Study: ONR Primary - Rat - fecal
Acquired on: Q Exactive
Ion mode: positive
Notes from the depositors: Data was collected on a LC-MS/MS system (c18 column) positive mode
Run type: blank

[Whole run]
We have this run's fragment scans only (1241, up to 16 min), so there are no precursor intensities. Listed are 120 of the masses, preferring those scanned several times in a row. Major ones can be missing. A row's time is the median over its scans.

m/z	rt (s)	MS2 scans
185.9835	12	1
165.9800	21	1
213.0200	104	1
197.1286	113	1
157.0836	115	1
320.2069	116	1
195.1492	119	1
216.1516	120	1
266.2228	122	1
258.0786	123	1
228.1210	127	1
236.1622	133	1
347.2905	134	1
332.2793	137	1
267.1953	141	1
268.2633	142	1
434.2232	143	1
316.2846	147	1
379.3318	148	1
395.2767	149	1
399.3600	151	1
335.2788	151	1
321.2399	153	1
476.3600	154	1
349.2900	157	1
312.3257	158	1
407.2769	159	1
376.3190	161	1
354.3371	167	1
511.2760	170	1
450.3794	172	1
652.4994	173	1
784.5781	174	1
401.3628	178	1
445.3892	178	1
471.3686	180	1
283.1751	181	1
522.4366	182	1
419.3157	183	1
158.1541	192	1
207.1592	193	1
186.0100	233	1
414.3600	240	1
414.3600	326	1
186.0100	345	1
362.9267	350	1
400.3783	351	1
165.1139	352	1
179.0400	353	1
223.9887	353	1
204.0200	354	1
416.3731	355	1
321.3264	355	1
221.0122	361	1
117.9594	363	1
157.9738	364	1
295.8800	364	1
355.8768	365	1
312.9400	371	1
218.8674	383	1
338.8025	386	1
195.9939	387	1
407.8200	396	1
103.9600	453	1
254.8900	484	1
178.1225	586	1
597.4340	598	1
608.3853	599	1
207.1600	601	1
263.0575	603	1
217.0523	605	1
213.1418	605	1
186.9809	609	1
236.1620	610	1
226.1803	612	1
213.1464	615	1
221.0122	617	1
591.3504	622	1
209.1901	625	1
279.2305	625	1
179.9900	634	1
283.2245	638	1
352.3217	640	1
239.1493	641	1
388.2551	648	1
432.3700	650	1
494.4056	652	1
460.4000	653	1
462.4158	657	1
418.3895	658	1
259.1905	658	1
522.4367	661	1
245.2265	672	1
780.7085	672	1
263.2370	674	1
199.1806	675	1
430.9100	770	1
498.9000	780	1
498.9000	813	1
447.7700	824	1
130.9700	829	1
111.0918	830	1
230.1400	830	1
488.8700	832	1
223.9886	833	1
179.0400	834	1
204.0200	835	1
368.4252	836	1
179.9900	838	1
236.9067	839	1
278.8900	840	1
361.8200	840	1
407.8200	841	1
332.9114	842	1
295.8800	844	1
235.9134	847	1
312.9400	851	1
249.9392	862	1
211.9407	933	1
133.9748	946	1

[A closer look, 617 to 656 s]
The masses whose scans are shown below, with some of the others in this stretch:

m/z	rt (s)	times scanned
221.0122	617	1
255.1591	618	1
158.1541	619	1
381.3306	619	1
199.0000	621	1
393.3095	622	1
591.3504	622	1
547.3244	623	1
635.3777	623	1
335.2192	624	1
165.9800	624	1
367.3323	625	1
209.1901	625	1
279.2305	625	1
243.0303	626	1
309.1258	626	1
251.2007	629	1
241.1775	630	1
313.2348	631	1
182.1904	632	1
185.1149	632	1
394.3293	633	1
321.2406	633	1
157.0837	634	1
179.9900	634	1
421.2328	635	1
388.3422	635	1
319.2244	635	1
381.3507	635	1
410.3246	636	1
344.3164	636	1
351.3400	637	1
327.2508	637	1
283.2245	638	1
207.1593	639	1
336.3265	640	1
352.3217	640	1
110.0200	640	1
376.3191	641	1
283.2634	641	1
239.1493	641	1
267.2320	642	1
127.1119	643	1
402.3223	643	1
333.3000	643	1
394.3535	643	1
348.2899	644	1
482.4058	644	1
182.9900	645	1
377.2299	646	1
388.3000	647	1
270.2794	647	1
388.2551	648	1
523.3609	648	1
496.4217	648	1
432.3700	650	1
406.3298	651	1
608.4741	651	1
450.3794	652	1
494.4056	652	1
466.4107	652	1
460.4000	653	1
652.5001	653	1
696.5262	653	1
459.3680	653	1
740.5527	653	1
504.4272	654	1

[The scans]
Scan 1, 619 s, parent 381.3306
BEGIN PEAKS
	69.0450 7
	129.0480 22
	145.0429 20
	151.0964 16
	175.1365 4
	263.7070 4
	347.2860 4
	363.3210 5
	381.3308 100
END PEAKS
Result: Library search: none. Formula: undetermined. Losses from the precursor: H2O to 363.3210. Fragments with one fitting formula: 69.0450 C3H5N2+.

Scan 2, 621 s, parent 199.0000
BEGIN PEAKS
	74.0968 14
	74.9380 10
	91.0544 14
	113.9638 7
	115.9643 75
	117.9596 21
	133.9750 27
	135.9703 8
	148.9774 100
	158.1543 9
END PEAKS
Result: Reads as inorganic or metal-containing ion. Confidence 0.80.

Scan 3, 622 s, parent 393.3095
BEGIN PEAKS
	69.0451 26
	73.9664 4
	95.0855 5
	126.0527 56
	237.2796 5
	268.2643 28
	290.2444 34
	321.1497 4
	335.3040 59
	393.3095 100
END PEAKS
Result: [M+Na]+ of C21H42N2O3; probably Myristamidopropyl betaine, CCCCCCCCCCCCCC(=O)NCCC[N+](C)(C)CC(=O)[O-] or a near isomer. Confidence 0.72. Class: Carboxylic acids and derivatives.
Peaks:
  69.0451 = C3H5N2+
  95.0855 = C7H11+
  126.0527 = C4H9NNaO2+
  268.2643 = C17H34NO+
  335.3040 = C19H40N2NaO+
  393.3095 = C21H42N2NaO3+ (precursor)

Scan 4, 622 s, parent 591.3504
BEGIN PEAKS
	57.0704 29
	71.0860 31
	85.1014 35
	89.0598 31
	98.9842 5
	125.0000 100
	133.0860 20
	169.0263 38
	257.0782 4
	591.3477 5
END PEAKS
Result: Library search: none. Formula candidates: C26H56O12P+, score 0.29; C31H52NaO9+, score 0.20. Fragments with one fitting formula: 133.0860 C6H13O3+, 89.0598 C4H9O2+, 85.1014 C6H13+, 71.0860 C5H11+, 57.0704 C4H9+. Commonly read as 133.0860 (polyethylene glycol unit), 89.0598 (polyethylene glycol unit), though other structures fit.

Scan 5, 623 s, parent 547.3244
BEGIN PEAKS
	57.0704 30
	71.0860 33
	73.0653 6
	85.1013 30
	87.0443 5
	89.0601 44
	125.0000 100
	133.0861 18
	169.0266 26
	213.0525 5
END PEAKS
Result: Likely formula C24H51O11P ([M+H]+, ion C24H52O11P+). Confidence 0.88.
Peaks:
  57.0704 = C4H9+
  71.0860 = C5H11+
  73.0653 = C4H9O+
  85.1013 = C6H13+
  87.0443 = C4H7O2+
  89.0601 = C4H9O2+
  125.0000 = C2H6O4P+
  133.0861 = C6H13O3+
  169.0266 = C4H10O5P+
  213.0525 = C6H14O6P+
Chance of each structure for C24H51O11P [M+H]+:
  21% CCCCCCCCCCOCCOCCOCCOCCOCCOCCOCCOP(=O)(O)O (in silico)
  79% other

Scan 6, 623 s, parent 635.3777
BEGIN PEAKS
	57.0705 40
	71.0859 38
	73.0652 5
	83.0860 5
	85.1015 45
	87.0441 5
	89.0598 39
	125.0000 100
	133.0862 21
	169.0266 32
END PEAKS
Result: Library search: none. Formula candidates: C33H56NaO10+, score 0.22. Fragments with one fitting formula: 133.0862 C6H13O3+, 89.0598 C4H9O2+, 85.1015 C6H13+, 83.0860 C6H11+, 73.0652 C4H9O+, 71.0859 C5H11+, 57.0705 C4H9+. Commonly read as 133.0862 (polyethylene glycol unit), 89.0598 (polyethylene glycol unit), though other structures fit.

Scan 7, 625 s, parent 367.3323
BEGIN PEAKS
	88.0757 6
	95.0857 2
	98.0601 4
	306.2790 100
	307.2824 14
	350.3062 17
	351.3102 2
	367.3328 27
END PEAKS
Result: Tentatively N-[2-(2-hydroxyethylamino)ethyl]octadeca-9,12-dienamide, CCCCCC=CCC=CCCCCCCCC(=O)NCCNCCO or a related isomer (C22H42N2O2, [M+H]+). Confidence 0.52.
Peaks:
  88.0757 = C4H10NO+
  306.2790 = C20H36NO+
  350.3062 = C22H40NO2+
  367.3328 = C22H43N2O2+ (precursor)
Chance of each structure for C22H42N2O2 [M+H]+:
  32% N-[2-(2-hydroxyethylamino)ethyl]octadeca-9,12-dienamide, CCCCCC=CCC=CCCCCCCCC(=O)NCCNCCO
  68% other

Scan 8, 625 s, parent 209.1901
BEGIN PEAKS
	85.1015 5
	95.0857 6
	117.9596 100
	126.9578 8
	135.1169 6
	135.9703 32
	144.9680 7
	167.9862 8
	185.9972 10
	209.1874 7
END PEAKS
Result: Reads as inorganic or metal-containing ion. Confidence 0.80.

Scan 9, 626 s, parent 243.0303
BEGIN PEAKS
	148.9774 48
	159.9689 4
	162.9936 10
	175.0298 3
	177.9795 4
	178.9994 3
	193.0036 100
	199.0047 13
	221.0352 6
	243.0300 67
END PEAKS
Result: Reads as metal adduct ion. Confidence 0.58.

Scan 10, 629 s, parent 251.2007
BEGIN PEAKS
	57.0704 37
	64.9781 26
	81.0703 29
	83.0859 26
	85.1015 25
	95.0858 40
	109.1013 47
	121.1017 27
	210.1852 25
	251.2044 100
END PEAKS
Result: Likely formula C16H26O2 ([M+H]+, ion C16H27O2+). Confidence 0.77.
Peaks:
  57.0704 = C4H9+
  81.0703 = C6H9+
  83.0859 = C6H11+
  85.1015 = C6H13+
  95.0858 = C7H11+
  109.1013 = C8H13+
  121.1017 = C9H13+
Chance of each structure for C16H26O2 [M+H]+:
  19% Sclareolide, CC1(C)CCCC2(C)C1CCC1(C)OC(=O)CC12
  12% CC(C1CCC2OC2(C)C1)C1CCCC2(C)OC12
  69% other

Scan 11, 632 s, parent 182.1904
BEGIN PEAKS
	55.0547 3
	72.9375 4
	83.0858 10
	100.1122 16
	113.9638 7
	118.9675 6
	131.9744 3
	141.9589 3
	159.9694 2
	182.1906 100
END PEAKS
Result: Composition C12H24N+; not identified further. Confidence 1.00. Class: Organonitrogen compounds.
Peaks:
  55.0547 = C4H7+
  83.0858 = C6H11+
  100.1122 = C6H14N+
  182.1906 = C12H24N+ (precursor)

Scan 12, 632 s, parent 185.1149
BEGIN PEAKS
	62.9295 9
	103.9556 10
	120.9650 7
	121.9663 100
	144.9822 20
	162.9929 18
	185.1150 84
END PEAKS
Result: Reads as inorganic or metal-containing ion. Confidence 0.80.

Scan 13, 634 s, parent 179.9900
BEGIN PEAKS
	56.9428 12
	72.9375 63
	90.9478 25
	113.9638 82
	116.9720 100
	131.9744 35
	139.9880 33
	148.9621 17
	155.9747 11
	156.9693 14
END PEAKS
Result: Reads as inorganic or metal-containing ion. Confidence 0.80.

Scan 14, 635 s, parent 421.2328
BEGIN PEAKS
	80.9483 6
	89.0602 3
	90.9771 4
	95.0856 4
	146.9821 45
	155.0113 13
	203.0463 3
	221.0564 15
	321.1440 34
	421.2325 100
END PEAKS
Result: Tentatively Tri(butoxyethyl)phosphate, CCCCOCCOP(=O)(OCCOCCCC)OCCOCCCC (C18H39O7P, [M+Na]+). Confidence 0.64. Class: Organic phosphoric acids and derivatives.
Peaks:
  89.0602 = C4H9O2+
  95.0856 = C7H11+
  146.9821 = C2H5NaO4P+
  321.1440 = C12H27NaO6P+
  421.2325 = C18H39NaO7P+ (precursor)
Chance of each structure for C18H39O7P [M+Na]+:
  68% Tri(butoxyethyl)phosphate, CCCCOCCOP(=O)(OCCOCCCC)OCCOCCCC
  16% tris[2-(2-methylpropoxy)ethyl] phosphate, CC(C)COCCOP(=O)(OCCOCC(C)C)OCCOCC(C)C
  4% tris[2-[(2-methylpropan-2-yl)oxy]ethyl] phosphate, CC(C)(C)OCCOP(=O)(OCCOC(C)(C)C)OCCOC(C)(C)C
  12% other

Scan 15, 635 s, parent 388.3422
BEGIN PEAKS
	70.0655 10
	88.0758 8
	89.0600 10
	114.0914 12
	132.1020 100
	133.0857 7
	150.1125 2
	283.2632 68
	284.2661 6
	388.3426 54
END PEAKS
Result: Tentatively 2-[bis(2-hydroxyethyl)amino]ethyl hexadecanoate, CCCCCCCCCCCCCCCC(=O)OCCN(CCO)CCO or a related isomer (C22H45NO4, [M+H]+). Confidence 0.52. Class: Fatty Acyls.
Peaks:
  70.0655 = C4H8N+
  88.0758 = C4H10NO+
  114.0914 = C6H12NO+
  132.1020 = C6H14NO2+
  283.2632 = C18H35O2+
  388.3426 = C22H46NO4+ (precursor)
Chance of each structure for C22H45NO4 [M+H]+:
  41% 2-[bis(2-hydroxyethyl)amino]ethyl hexadecanoate, CCCCCCCCCCCCCCCC(=O)OCCN(CCO)CCO
  59% other

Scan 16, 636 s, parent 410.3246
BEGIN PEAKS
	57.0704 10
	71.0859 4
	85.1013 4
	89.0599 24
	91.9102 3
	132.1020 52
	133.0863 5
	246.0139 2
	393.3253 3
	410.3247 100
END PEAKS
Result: Appears at about the same time as scan 15, and together they fit one molecule, C22H45NO4, as [M+H]+ there and [M+Na]+ here. Tentatively 2-[bis(2-hydroxyethyl)amino]ethyl hexadecanoate, CCCCCCCCCCCCCCCC(=O)OCCN(CCO)CCO or a related isomer (C22H45NO4, [M+Na]+). Another ion of the same compound would help confirm this. Confidence 0.66.
Peaks:
  57.0704 = C4H9+
  71.0859 = C5H11+
  85.1013 = C6H13+
  132.1020 = C6H14NO2+
  410.3247 = C22H45NNaO4+ (precursor)

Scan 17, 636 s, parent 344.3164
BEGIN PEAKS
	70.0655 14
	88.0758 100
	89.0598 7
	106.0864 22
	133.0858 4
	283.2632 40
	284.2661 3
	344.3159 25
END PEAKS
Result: Tentatively N,N-bis(2-hydroxyethyl)hexadecanamide, CCCCCCCCCCCCCCCC(=O)N(CCO)CCO or a related isomer (C20H41NO3, [M+H]+). Confidence 0.66.
Peaks:
  70.0655 = C4H8N+
  88.0758 = C4H10NO+
  106.0864 = C4H12NO2+
  283.2632 = C18H35O2+
  344.3159 = C20H42NO3+ (precursor)

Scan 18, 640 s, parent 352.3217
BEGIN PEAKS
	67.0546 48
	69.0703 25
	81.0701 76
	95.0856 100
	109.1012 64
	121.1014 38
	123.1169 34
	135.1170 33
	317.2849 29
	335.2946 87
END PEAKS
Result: Likely formula C22H38O2 ([M+NH4]+, ion C22H42NO2+). Confidence 0.74.
Peaks:
  67.0546 = C5H7+
  69.0703 = C5H9+
  81.0701 = C6H9+
  95.0856 = C7H11+
  109.1012 = C8H13+
  121.1014 = C9H13+
  123.1169 = C9H15+
  135.1170 = C10H15+
  317.2849 = C22H37O+
  335.2946 = C22H39O2+

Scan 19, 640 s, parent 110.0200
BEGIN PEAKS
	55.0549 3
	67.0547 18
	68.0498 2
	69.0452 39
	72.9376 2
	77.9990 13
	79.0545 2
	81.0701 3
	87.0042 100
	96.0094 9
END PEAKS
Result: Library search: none. Formula: undetermined.

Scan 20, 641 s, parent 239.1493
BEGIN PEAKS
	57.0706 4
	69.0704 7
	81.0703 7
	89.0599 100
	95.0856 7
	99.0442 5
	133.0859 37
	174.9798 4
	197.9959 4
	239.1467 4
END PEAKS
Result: [M+H]+ of C10H22O6; probably pentaethylene glycol, OCCOCCOCCOCCOCCO or a near isomer. Confidence 0.81.
Peaks:
  69.0704 = C5H9+
  81.0703 = C6H9+
  89.0599 = C4H9O2+
  95.0856 = C7H11+
  99.0442 = C5H7O2+
  133.0859 = C6H13O3+
  239.1467 = C10H23O6+ (precursor)
Chance of each structure for C10H22O6 [M+H]+:
  44% pentaethylene glycol, OCCOCCOCCOCCOCCO
  56% other

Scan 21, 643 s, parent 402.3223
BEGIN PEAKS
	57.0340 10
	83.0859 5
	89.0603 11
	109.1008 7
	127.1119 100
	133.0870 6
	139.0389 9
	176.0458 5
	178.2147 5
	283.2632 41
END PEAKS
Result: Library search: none. Formula candidates: C22H44NO5+, score 0.73. Under C22H44NO5+: assigned product ions: 283.2632 C18H35O2+, 139.0389 C7H7O3+, 127.1119 C8H15O+, 109.1008 C8H13+, 83.0859 C6H11+, 57.0340 C3H5O+.

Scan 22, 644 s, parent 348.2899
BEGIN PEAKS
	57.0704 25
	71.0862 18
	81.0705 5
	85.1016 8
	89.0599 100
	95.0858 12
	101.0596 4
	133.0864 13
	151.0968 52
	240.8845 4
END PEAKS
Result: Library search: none. Formula: undetermined. Fragments with one fitting formula: 133.0864 C6H13O3+, 95.0858 C7H11+, 89.0599 C4H9O2+, 85.1016 C6H13+, 81.0705 C6H9+, 71.0862 C5H11+, 57.0704 C4H9+. Commonly read as 89.0599 (polyethylene glycol unit), though other structures fit.

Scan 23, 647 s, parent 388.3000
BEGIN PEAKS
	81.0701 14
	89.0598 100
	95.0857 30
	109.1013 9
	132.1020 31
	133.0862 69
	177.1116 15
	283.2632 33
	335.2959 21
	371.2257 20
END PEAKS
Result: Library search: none. Formula: undetermined. Fragments with one fitting formula: 133.0862 C6H13O3+, 132.1020 C6H14NO2+, 109.1013 C8H13+, 95.0857 C7H11+, 89.0598 C4H9O2+, 81.0701 C6H9+. Commonly read as 133.0862 (polyethylene glycol unit), 89.0598 (polyethylene glycol unit), though other structures fit.

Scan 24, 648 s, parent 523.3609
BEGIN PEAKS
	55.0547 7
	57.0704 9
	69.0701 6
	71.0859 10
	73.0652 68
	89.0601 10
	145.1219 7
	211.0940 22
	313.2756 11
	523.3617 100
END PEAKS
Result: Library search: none. Formula candidates: C28H52NaO7+, score 0.51. The first would be C28H52O7 as [M+Na]+. Under C28H52NaO7+: assigned product ions: 211.0940 C9H16NaO4+, 145.1219 C8H17O2+, 73.0652 C4H9O+, 71.0859 C5H11+, 69.0701 C5H9+, 57.0704 C4H9+, 55.0547 C4H7+.

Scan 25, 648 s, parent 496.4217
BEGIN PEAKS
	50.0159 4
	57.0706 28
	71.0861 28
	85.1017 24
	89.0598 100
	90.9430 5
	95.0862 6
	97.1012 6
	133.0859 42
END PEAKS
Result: Tentatively 3,6,9,12,15,18-Hexaoxadotriacontan-1-ol, CCCCCCCCCCCCCCOCCOCCOCCOCCOCCOCCO or a related isomer (C26H54O7, [M+NH4]+). Confidence 0.52. Class: Organooxygen compounds.
Peaks:
  57.0706 = C4H9+
  71.0861 = C5H11+
  85.1017 = C6H13+
  95.0862 = C7H11+
  97.1012 = C7H13+
Chance of each structure for C26H54O7 [M+NH4]+:
  42% 3,6,9,12,15,18-Hexaoxadotriacontan-1-ol, CCCCCCCCCCCCCCOCCOCCOCCOCCOCCOCCO
  58% other

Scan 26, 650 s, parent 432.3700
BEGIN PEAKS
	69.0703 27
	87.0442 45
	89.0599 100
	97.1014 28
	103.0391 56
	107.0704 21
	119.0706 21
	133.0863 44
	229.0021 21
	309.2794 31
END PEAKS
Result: Likely formula C24H46O5 ([M+NH4]+, ion C24H50NO5+). Confidence 0.85.
Peaks:
  69.0703 = C5H9+
  87.0442 = C4H7O2+
  97.1014 = C7H13+
  103.0391 = C4H7O3+
  107.0704 = C4H11O3+
  119.0706 = C5H11O3+

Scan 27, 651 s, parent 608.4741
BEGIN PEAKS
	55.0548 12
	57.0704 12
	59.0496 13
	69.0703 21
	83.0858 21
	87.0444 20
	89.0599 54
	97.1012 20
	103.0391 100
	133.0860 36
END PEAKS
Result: Best ion formula, uncertain: C32H66NO9+. Confidence 0.71.
Peaks:
  55.0548 = C4H7+
  57.0704 = C4H9+
  59.0496 = C3H7O+
  69.0703 = C5H9+
  83.0858 = C6H11+
  87.0444 = C4H7O2+
  97.1012 = C7H13+
  103.0391 = C4H7O3+
Chance of each structure for C32H62O9 [M+NH4]+:
  21% CCCCCCCCC=CCCCCCCCCOCCOCCOCCOCCOCCOCCOCC(=O)O (in silico)
  79% other

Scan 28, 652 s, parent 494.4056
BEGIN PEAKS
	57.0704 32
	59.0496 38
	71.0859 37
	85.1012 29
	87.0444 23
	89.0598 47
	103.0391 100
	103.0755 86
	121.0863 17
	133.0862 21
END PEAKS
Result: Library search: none. Formula candidates: C26H56NO7+, score 0.88. The first would be C26H52O7 as [M+NH4]+. Under C26H56NO7+: peaks explained: 121.0863 C5H13O3+, 103.0755 C5H11O2+, 103.0391 C4H7O3+, 87.0444 C4H7O2+, 85.1012 C6H13+, 71.0859 C5H11+, 59.0496 C3H7O+, 57.0704 C4H9+.

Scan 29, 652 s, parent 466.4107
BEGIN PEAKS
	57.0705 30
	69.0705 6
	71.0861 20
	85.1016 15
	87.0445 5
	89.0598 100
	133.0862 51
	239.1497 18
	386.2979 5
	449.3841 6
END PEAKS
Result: Tentatively CCCCCCCCCCCCCCCOCCOCCOCCOCCOCCO or a related isomer (C25H52O6, [M+NH4]+). Confidence 0.54.
Peaks:
  57.0705 = C4H9+
  69.0705 = C5H9+
  71.0861 = C5H11+
  85.1016 = C6H13+
  87.0445 = C4H7O2+
  239.1497 = C10H23O6+
  449.3841 = C25H53O6+

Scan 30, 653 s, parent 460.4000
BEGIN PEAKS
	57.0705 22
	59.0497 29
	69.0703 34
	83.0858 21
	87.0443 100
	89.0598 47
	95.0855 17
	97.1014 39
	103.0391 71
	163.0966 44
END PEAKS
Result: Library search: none. Formula: undetermined. Fragments with one fitting formula: 103.0391 C4H7O3+, 97.1014 C7H13+, 95.0855 C7H11+, 89.0598 C4H9O2+, 87.0443 C4H7O2+, 83.0858 C6H11+, 69.0703 C5H9+, 59.0497 C3H7O+, 57.0705 C4H9+. Commonly read as 89.0598 (polyethylene glycol unit), though other structures fit.

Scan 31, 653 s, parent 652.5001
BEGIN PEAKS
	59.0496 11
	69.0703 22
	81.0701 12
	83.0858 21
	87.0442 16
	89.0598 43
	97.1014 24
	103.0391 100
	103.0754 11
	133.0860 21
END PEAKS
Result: Likely formula C34H66O10 ([M+NH4]+, ion C34H70NO10+). Confidence 0.84. Class: Carboxylic acids and derivatives.
Peaks:
  59.0496 = C3H7O+
  69.0703 = C5H9+
  81.0701 = C6H9+
  83.0858 = C6H11+
  87.0442 = C4H7O2+
  97.1014 = C7H13+
  103.0391 = C4H7O3+
  103.0754 = C5H11O2+
Chance of each structure for C34H66O10 [M+NH4]+:
  21% CCCCCCCCC=CCCCCCCCCOCCOCCOCCOCCOCCOCCOCCOCC(=O)O (in silico)
  79% other

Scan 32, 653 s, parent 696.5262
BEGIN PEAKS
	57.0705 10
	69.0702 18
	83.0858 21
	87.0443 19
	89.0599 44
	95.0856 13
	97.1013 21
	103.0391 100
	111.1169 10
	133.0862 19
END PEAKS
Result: Likely formula C36H70O11 ([M+NH4]+, ion C36H74NO11+). Confidence 0.96.
Peaks:
  57.0705 = C4H9+
  69.0702 = C5H9+
  83.0858 = C6H11+
  87.0443 = C4H7O2+
  89.0599 = C4H9O2+
  95.0856 = C7H11+
  97.1013 = C7H13+
  103.0391 = C4H7O3+
  111.1169 = C8H15+
  133.0862 = C6H13O3+
Chance of each structure for C36H70O11 [M+NH4]+:
  17% CCCCCCCCC=CCCCCCCCCOCCOCCOCCOCCOCCOCCOCCOCCOCC(=O)O (in silico)
  83% other

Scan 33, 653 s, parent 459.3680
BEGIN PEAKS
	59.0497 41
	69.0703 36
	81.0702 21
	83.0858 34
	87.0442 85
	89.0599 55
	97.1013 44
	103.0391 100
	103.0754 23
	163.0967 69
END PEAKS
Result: Best ion formula, uncertain: C26H51O6+. Confidence 0.65.
Peaks:
  59.0497 = C3H7O+
  69.0703 = C5H9+
  81.0702 = C6H9+
  83.0858 = C6H11+
  87.0442 = C4H7O2+
  97.1013 = C7H13+
  103.0391 = C4H7O3+
  103.0754 = C5H11O2+
  163.0967 = C7H15O4+

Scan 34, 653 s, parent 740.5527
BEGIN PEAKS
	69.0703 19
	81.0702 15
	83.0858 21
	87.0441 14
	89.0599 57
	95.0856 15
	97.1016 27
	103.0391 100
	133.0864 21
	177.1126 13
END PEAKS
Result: Tentatively CCCCCCCCC=CCCCCCCCCOCCOCCOCCOCCOCCOCCOCCOCCOCCOCC(=O)O or a related isomer (C38H74O12, [M+NH4]+). Confidence 0.52.
Peaks:
  69.0703 = C5H9+
  81.0702 = C6H9+
  83.0858 = C6H11+
  87.0441 = C4H7O2+
  89.0599 = C4H9O2+
  95.0856 = C7H11+
  97.1016 = C7H13+
  103.0391 = C4H7O3+
  133.0864 = C6H13O3+
  177.1126 = C8H17O4+
Chance of each structure for C38H74O12 [M+NH4]+:
  32% CCCCCCCCC=CCCCCCCCCOCCOCCOCCOCCOCCOCCOCCOCCOCCOCC(=O)O
  68% other

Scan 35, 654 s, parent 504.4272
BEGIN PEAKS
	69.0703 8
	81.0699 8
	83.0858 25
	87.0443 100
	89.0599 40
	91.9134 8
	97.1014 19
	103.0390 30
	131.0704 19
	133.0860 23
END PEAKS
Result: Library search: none. Formula candidates: C28H58NO6+, score 0.54. The first would be C28H54O6 as [M+NH4]+. Under C28H58NO6+: fragments: 131.0704 C6H11O3+, 103.0390 C4H7O3+, 97.1014 C7H13+, 87.0443 C4H7O2+, 83.0858 C6H11+, 81.0699 C6H9+, 69.0703 C5H9+.

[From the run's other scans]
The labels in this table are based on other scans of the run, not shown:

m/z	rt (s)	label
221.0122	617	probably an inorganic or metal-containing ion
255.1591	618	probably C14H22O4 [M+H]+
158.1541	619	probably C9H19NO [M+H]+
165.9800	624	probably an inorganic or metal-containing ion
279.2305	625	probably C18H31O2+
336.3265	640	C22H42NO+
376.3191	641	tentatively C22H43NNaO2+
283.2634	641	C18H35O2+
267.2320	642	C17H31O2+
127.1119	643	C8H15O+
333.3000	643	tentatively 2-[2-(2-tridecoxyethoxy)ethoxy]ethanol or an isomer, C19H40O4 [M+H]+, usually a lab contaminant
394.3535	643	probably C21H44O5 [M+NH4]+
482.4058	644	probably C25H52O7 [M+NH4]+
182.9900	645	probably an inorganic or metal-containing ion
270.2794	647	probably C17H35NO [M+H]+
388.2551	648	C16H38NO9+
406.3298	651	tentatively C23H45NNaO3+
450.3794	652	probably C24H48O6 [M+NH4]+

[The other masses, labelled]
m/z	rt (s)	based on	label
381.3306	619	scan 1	not assigned
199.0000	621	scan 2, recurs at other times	probably an inorganic or metal-containing ion (perhaps background, or a peak's tail)
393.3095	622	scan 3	likely Myristamidopropyl betaine or an isomer, C21H42N2O3 [M+Na]+, usually a lab contaminant
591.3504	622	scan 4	not assigned
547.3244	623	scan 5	probably C24H51O11P [M+H]+
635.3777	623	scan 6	not assigned
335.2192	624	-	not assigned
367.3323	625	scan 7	tentatively N-[2-(2-hydroxyethylamino)ethyl]octadeca-9,12-dienamide or an isomer, C22H42N2O2 [M+H]+
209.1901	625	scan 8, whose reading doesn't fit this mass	not assigned
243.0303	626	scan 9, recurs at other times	probably a metal adduct ion (perhaps background, or a peak's tail)
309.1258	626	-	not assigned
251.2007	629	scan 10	probably C16H26O2 [M+H]+
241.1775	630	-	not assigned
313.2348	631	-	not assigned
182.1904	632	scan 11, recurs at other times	C12H24N+ (perhaps background, or a peak's tail)
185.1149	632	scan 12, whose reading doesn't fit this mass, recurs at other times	not assigned (perhaps background, or a peak's tail)
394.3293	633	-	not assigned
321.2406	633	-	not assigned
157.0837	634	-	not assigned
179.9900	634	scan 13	probably an inorganic or metal-containing ion
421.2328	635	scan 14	tentatively Tri(butoxyethyl)phosphate, C18H39O7P [M+Na]+, usually a lab contaminant
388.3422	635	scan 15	tentatively 2-[bis(2-hydroxyethyl)amino]ethyl hexadecanoate or an isomer, C22H45NO4 [M+H]+, usually a lab contaminant
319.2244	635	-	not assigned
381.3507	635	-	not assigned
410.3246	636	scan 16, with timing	probably [M+Na]+ of the molecule that gives 388.3422 (C22H45NO4), usually a lab contaminant
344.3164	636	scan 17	tentatively N,N-bis(2-hydroxyethyl)hexadecanamide or an isomer, C20H41NO3 [M+H]+, usually a lab contaminant
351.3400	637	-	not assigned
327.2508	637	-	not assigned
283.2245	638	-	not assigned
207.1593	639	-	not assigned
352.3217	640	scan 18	probably C22H38O2 [M+NH4]+
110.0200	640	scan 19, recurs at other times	not assigned (perhaps background, or a peak's tail)
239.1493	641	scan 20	likely pentaethylene glycol or an isomer, C10H22O6 [M+H]+, usually a lab contaminant
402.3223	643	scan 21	not assigned
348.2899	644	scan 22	not assigned
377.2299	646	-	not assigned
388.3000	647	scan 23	not assigned
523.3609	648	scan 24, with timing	probably [M+2Na-H]+ of the molecule that gives 496.4217 (tentatively 3,6,9,12,15,18-Hexaoxadotriacontan-1-ol or an isomer), usually a lab contaminant
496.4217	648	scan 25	tentatively 3,6,9,12,15,18-Hexaoxadotriacontan-1-ol or an isomer, C26H54O7 [M+NH4]+, usually a lab contaminant
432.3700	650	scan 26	probably C24H46O5 [M+NH4]+
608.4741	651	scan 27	tentatively C32H66NO9+
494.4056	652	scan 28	not assigned
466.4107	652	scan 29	tentatively CCCCCCCCCCCCCCCOCCOCCOCCOCCOCCO or an isomer, C25H52O6 [M+NH4]+, usually a lab contaminant
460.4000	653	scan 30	not assigned
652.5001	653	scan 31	probably C34H66O10 [M+NH4]+
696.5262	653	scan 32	probably C36H70O11 [M+NH4]+
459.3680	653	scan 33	tentatively C26H51O6+
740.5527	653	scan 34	tentatively CCCCCCCCC=CCCCCCCCCOCCOCCOCCOCCOCCOCCOCCOCCOCCOCC(=O)O or an isomer, C38H74O12 [M+NH4]+, usually a lab contaminant
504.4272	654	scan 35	not assigned

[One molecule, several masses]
- At 635 s, 2 masses probably come from one molecule, tentatively 2-[bis(2-hydroxyethyl)amino]ethyl hexadecanoate or an isomer (C22H45NO4), usually a lab contaminant: 388.3422 [M+H]+ and 410.3246 [M+Na]+.
- At 648 s, 2 masses probably come from one molecule, tentatively 3,6,9,12,15,18-Hexaoxadotriacontan-1-ol or an isomer (C26H54O7), usually a lab contaminant: 496.4217 [M+NH4]+ and 523.3609 [M+2Na-H]+.